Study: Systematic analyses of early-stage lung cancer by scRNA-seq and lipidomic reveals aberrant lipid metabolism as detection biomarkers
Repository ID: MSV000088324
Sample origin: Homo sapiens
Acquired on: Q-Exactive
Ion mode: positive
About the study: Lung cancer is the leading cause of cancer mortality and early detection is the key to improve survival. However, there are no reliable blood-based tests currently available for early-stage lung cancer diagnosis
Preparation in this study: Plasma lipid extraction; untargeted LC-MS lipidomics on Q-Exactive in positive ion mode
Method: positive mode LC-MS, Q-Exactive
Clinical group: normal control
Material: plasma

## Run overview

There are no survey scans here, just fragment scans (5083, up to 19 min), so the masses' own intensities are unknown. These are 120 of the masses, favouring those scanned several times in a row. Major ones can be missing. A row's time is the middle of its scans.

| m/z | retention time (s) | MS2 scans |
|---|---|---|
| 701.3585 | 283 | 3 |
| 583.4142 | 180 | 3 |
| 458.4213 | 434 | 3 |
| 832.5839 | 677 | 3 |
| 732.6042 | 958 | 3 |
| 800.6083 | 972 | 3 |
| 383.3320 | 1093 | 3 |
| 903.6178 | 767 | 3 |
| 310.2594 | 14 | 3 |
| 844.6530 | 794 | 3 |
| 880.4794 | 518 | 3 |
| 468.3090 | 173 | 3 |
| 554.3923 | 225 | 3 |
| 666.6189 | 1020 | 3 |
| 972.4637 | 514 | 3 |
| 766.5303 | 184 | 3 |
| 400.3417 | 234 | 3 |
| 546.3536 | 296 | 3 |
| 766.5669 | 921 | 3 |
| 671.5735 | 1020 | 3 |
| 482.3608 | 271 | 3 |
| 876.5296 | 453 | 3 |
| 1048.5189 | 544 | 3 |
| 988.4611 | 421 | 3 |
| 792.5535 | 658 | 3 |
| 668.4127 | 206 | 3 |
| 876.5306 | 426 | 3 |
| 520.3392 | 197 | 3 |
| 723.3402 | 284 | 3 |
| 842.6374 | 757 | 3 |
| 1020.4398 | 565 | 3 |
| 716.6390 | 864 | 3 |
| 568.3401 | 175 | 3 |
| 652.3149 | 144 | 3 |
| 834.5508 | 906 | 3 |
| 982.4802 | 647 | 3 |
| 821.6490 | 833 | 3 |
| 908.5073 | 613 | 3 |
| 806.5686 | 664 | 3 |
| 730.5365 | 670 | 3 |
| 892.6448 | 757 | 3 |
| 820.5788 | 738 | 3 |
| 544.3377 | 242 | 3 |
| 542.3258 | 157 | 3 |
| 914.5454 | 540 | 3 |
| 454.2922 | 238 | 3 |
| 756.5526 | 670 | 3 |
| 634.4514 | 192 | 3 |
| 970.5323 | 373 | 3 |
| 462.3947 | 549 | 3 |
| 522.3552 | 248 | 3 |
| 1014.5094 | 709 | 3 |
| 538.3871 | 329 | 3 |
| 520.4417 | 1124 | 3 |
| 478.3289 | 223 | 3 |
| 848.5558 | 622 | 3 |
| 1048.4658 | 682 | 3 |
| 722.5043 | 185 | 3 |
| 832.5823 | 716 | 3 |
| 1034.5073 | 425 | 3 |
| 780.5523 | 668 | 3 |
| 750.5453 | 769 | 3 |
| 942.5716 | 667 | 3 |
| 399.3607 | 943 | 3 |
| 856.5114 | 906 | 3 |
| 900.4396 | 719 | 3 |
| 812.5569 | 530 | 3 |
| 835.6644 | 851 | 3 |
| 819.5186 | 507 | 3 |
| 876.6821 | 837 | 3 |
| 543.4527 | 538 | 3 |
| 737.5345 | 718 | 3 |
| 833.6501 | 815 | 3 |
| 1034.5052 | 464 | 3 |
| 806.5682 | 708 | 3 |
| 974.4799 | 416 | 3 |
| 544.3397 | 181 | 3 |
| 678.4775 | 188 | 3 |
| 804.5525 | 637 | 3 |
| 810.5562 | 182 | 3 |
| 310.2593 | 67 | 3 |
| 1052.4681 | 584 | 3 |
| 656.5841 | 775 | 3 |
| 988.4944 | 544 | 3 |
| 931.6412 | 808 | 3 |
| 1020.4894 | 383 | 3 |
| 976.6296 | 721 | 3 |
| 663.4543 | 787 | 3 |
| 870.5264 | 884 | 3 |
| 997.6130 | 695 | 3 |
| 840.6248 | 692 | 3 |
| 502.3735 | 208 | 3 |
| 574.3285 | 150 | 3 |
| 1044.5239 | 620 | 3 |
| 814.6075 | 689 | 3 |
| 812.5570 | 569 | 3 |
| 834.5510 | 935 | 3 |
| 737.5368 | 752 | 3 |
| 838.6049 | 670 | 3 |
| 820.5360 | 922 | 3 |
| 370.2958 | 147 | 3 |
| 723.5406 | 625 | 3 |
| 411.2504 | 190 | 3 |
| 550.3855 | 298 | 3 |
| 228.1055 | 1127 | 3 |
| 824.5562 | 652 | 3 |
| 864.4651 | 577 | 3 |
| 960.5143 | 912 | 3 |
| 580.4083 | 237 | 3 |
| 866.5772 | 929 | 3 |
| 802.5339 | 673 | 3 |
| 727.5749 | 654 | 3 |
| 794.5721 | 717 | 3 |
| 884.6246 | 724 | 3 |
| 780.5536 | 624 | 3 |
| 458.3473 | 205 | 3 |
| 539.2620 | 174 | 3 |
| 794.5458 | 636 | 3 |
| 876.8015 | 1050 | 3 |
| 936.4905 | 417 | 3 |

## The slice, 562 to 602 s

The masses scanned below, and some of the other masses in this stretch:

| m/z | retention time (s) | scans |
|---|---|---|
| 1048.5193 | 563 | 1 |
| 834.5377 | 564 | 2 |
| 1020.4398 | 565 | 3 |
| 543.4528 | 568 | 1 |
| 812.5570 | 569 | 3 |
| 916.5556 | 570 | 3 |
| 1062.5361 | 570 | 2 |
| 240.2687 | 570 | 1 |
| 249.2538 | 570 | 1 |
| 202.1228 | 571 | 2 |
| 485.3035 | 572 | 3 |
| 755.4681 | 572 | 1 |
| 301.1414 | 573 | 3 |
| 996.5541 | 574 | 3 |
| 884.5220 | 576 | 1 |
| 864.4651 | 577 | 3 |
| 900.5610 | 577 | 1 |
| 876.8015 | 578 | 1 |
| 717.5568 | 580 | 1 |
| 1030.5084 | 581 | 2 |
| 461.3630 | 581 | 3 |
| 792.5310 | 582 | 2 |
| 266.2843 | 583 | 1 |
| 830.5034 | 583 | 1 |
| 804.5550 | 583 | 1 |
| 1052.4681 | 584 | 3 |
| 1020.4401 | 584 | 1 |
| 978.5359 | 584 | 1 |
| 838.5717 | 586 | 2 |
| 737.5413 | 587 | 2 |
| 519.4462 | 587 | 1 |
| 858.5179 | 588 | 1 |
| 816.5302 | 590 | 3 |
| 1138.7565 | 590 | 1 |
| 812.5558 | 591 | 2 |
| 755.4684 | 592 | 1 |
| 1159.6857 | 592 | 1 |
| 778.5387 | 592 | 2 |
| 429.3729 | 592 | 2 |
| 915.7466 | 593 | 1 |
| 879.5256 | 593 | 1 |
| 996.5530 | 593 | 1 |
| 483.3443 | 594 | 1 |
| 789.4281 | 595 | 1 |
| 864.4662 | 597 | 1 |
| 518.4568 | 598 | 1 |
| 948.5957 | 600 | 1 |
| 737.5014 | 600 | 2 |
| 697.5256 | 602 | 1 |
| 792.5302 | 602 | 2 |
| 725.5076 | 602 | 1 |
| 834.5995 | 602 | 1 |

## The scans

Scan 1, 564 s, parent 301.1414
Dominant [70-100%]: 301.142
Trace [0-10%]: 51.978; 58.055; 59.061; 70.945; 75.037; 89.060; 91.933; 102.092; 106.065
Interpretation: Fragments with one fitting formula: 106.065 C7H8N+, 89.060 C4H9O2+, 59.061 C2H7N2+.

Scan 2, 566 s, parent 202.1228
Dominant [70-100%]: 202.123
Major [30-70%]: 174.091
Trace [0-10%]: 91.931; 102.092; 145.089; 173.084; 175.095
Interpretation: Tentatively 6-ethoxy-2,4-dimethylquinoline, CCOc1ccc2nc(C)cc(C)c2c1 (C13H15NO, [M+H]+). Confidence 0.66.
Peak assignments: 202.123: precursor; 174.091: C11H12NO+ loss of C2H4
Candidates for C13H15NO [M+H]+, with the chance of each: 6-ethoxy-2,4-dimethylquinoline, CCOc1ccc2nc(C)cc(C)c2c1: 0.66; something else: 0.34

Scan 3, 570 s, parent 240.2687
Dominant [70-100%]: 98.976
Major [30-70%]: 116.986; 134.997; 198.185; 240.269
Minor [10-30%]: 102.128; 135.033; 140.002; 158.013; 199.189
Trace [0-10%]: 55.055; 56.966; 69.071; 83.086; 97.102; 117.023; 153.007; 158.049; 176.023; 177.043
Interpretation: The ion is C16H34N+. This scan alone may not settle the call. Much of the strong signal is not assigned to this ion.

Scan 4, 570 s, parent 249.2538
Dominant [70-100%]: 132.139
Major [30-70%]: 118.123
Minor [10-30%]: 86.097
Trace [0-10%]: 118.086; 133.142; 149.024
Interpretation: Fragments with one fitting formula: 132.139 C7H18NO+, 118.123 C6H16NO+.

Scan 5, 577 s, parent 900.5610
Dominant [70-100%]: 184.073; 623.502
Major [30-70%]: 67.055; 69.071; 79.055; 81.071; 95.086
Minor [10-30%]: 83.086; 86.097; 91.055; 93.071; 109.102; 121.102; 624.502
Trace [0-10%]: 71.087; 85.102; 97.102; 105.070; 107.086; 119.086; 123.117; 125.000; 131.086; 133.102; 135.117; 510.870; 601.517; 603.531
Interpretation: Ion formula probably C47H83NO13P+. Confidence 0.89. Class: Glycerophospholipids. This scan alone may not settle the call.
Peak assignments: 135.117: C10H15+; 133.102: C10H13+; 131.086: C10H11+; 125.000: C2H6O4P+; 123.117: C9H15+; 121.102: C9H13+; 119.086: C9H11+; 109.102: C8H13+; 107.086: C8H11+; 105.070: C8H9+; 97.102: C7H13+; 95.086: C7H11+; 93.071: C7H9+; 91.055: C7H7+; 85.102: C6H13+; 83.086: C6H11+; 81.071: C6H9+; 79.055: C6H7+; 71.087: C5H11+; 69.071: C5H9+; 67.055: C5H7+

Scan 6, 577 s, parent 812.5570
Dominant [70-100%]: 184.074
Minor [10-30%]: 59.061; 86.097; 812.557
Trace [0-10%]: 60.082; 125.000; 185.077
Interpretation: Fragments with one fitting formula: 86.097 C5H12N+, 59.061 C2H7N2+.

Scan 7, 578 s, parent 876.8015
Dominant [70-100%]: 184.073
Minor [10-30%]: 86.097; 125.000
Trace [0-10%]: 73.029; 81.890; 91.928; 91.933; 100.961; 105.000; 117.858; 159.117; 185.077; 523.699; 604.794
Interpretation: Fragments with one fitting formula: 159.117 C12H15+, 86.097 C5H12N+.

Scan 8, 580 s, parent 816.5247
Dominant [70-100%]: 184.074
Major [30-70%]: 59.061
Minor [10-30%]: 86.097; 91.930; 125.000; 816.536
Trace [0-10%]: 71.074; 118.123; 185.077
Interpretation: Fragments with one fitting formula: 86.097 C5H12N+, 59.061 C2H7N2+.

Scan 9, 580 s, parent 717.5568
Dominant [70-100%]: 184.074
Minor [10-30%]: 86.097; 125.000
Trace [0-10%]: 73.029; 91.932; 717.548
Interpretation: Ion formula probably C39H78N2O7P+.
Peak assignments: 125.000: C2H6O4P+; 86.097: C5H12N+

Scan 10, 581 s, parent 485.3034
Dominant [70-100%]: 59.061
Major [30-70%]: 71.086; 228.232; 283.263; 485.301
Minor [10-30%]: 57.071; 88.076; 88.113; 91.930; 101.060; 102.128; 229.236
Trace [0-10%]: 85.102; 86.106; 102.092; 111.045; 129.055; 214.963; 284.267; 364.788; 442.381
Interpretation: Fragments with one fitting formula: 102.128 C6H16N+, 88.113 C5H14N+, 88.076 C4H10NO+, 85.102 C6H13+, 71.086 C5H11+, 59.061 C2H7N2+, 57.071 C4H9+. Ranked ion formulas (unconfirmed): C25H45N2O5S+ 0.13.

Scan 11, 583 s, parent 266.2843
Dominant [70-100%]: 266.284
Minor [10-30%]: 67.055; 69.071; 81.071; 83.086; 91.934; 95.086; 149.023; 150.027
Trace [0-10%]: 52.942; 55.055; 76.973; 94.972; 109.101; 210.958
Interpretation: The ion is C18H36N+. Confidence 1.00.
Peak assignments: 266.284: precursor; 109.101: C8H13+; 95.086: C7H11+; 83.086: C6H11+; 81.071: C6H9+; 69.071: C5H9+; 67.055: C5H7+; 55.055: C4H7+

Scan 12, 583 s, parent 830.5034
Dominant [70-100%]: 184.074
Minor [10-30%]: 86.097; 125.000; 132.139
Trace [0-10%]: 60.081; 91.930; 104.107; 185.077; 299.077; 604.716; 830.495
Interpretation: Fragments with one fitting formula: 132.139 C7H18NO+, 86.097 C5H12N+.

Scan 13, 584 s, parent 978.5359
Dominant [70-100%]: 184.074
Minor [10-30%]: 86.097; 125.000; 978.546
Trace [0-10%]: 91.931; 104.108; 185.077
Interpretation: Fragments with one fitting formula: 104.108 C5H14NO+, 86.097 C5H12N+.

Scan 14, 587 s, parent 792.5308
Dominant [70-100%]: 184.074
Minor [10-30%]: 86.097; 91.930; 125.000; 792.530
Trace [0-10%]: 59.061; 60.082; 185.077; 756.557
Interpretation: Fragments with one fitting formula: 86.097 C5H12N+, 59.061 C2H7N2+.

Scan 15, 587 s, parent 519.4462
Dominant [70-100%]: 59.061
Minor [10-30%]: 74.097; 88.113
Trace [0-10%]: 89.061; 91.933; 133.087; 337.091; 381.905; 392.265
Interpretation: Fragments with one fitting formula: 88.113 C5H14N+, 74.097 C4H12N+, 59.061 C2H7N2+.

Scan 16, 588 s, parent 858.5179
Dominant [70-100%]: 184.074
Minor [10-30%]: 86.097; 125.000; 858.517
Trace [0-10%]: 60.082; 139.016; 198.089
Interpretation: Fragments with one fitting formula: 86.097 C5H12N+, 60.082 C3H10N+.

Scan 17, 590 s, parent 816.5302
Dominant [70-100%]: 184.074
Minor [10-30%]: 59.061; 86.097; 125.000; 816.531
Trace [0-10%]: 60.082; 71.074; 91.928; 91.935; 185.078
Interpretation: Fragments with one fitting formula: 86.097 C5H12N+, 59.061 C2H7N2+.

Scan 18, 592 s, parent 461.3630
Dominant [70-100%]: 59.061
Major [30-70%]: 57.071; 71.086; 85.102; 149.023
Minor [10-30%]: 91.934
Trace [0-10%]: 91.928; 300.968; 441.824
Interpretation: Likely formula C29H48O4 ([M+H]+, ion C29H49O4+). Confidence 0.87. Class: Benzene and substituted derivatives.
Peak assignments: 149.023: C8H5O3+; 85.102: C6H13+; 71.086: C5H11+; 57.071: C4H9+
Candidates for C29H48O4 [M+H]+, with the chance of each: CC(C)CCCCCCCCOC(=O)c1ccccc1C(=O)OCCCCCCCC(C)C: 0.10; 1-O-decyl 2-O-undecyl benzene-1,2-dicarboxylate, CCCCCCCCCCCOC(=O)c1ccccc1C(=O)OCCCCCCCCCC: 0.08; CC(C)CCCCCCCCCCOC(=O)c1ccccc1C(=O)OCCCCCC(C)C: 0.05; 1-O-decyl 2-O-(9-methyldecyl) benzene-1,2-dicarboxylate, CCCCCCCCCCOC(=O)c1ccccc1C(=O)OCCCCCCCCC(C)C: 0.04; 2-O-(8-methylnonyl) 1-O-undecyl benzene-1,2-dicarboxylate, CCCCCCCCCCCOC(=O)c1ccccc1C(=O)OCCCCCCCC(C)C: 0.03; something else: 0.70

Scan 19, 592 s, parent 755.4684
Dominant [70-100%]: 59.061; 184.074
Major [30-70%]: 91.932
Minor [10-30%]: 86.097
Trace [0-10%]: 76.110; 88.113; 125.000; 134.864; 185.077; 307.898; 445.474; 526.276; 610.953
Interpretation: Fragments with one fitting formula: 88.113 C5H14N+, 86.097 C5H12N+, 59.061 C2H7N2+.

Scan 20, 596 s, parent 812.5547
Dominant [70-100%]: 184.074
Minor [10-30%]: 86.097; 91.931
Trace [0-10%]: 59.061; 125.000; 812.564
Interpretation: Fragments with one fitting formula: 86.097 C5H12N+, 59.061 C2H7N2+.

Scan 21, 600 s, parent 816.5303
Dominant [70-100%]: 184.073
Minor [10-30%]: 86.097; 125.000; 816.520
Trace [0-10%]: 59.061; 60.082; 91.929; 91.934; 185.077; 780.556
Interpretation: Fragments with one fitting formula: 86.097 C5H12N+, 60.082 C3H10N+.

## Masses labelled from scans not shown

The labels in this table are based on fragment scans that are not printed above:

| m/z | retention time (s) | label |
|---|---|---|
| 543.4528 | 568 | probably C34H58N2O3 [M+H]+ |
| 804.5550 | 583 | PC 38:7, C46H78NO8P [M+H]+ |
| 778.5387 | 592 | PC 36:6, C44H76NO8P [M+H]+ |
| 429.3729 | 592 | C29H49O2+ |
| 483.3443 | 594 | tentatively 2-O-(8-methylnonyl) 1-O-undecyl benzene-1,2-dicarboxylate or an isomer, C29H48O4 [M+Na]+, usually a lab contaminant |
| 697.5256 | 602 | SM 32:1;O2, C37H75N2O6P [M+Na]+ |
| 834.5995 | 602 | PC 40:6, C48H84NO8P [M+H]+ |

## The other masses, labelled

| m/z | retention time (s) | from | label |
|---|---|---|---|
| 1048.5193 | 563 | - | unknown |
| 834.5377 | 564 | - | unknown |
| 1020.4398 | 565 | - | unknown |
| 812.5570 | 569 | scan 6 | unknown |
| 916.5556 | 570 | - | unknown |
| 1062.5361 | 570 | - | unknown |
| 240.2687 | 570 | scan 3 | probably C16H34N+ (the spectrum may be mixed) |
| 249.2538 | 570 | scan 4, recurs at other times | unknown (perhaps background, or a peak's tail) |
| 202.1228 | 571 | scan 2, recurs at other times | tentatively 6-ethoxy-2,4-dimethylquinoline, C13H15NO [M+H]+ (perhaps background, or a peak's tail) |
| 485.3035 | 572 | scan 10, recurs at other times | unknown (perhaps background, or a peak's tail) |
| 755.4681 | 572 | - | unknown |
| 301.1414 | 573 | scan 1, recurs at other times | unknown (perhaps background, or a peak's tail) |
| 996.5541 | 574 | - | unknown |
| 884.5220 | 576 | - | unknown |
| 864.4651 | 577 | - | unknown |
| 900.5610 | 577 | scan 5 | tentatively C47H83NO13P+ |
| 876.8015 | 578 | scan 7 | unknown |
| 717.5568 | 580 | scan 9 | tentatively C39H78N2O7P+ |
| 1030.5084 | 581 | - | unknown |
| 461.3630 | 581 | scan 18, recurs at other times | probably C29H48O4 [M+H]+ (perhaps background, or a peak's tail) |
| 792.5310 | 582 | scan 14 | unknown |
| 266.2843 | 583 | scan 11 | C18H36N+ |
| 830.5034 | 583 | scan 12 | unknown |
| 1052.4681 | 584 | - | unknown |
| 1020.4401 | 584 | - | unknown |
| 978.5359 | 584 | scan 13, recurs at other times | unknown (perhaps background, or a peak's tail) |
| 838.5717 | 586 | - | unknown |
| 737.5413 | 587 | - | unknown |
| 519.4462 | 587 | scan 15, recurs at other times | unknown (perhaps background, or a peak's tail) |
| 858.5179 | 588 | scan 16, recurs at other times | unknown (perhaps background, or a peak's tail) |
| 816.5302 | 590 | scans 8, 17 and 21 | unknown |
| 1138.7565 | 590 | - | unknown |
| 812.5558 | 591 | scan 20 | unknown |
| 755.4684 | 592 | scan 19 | unknown |
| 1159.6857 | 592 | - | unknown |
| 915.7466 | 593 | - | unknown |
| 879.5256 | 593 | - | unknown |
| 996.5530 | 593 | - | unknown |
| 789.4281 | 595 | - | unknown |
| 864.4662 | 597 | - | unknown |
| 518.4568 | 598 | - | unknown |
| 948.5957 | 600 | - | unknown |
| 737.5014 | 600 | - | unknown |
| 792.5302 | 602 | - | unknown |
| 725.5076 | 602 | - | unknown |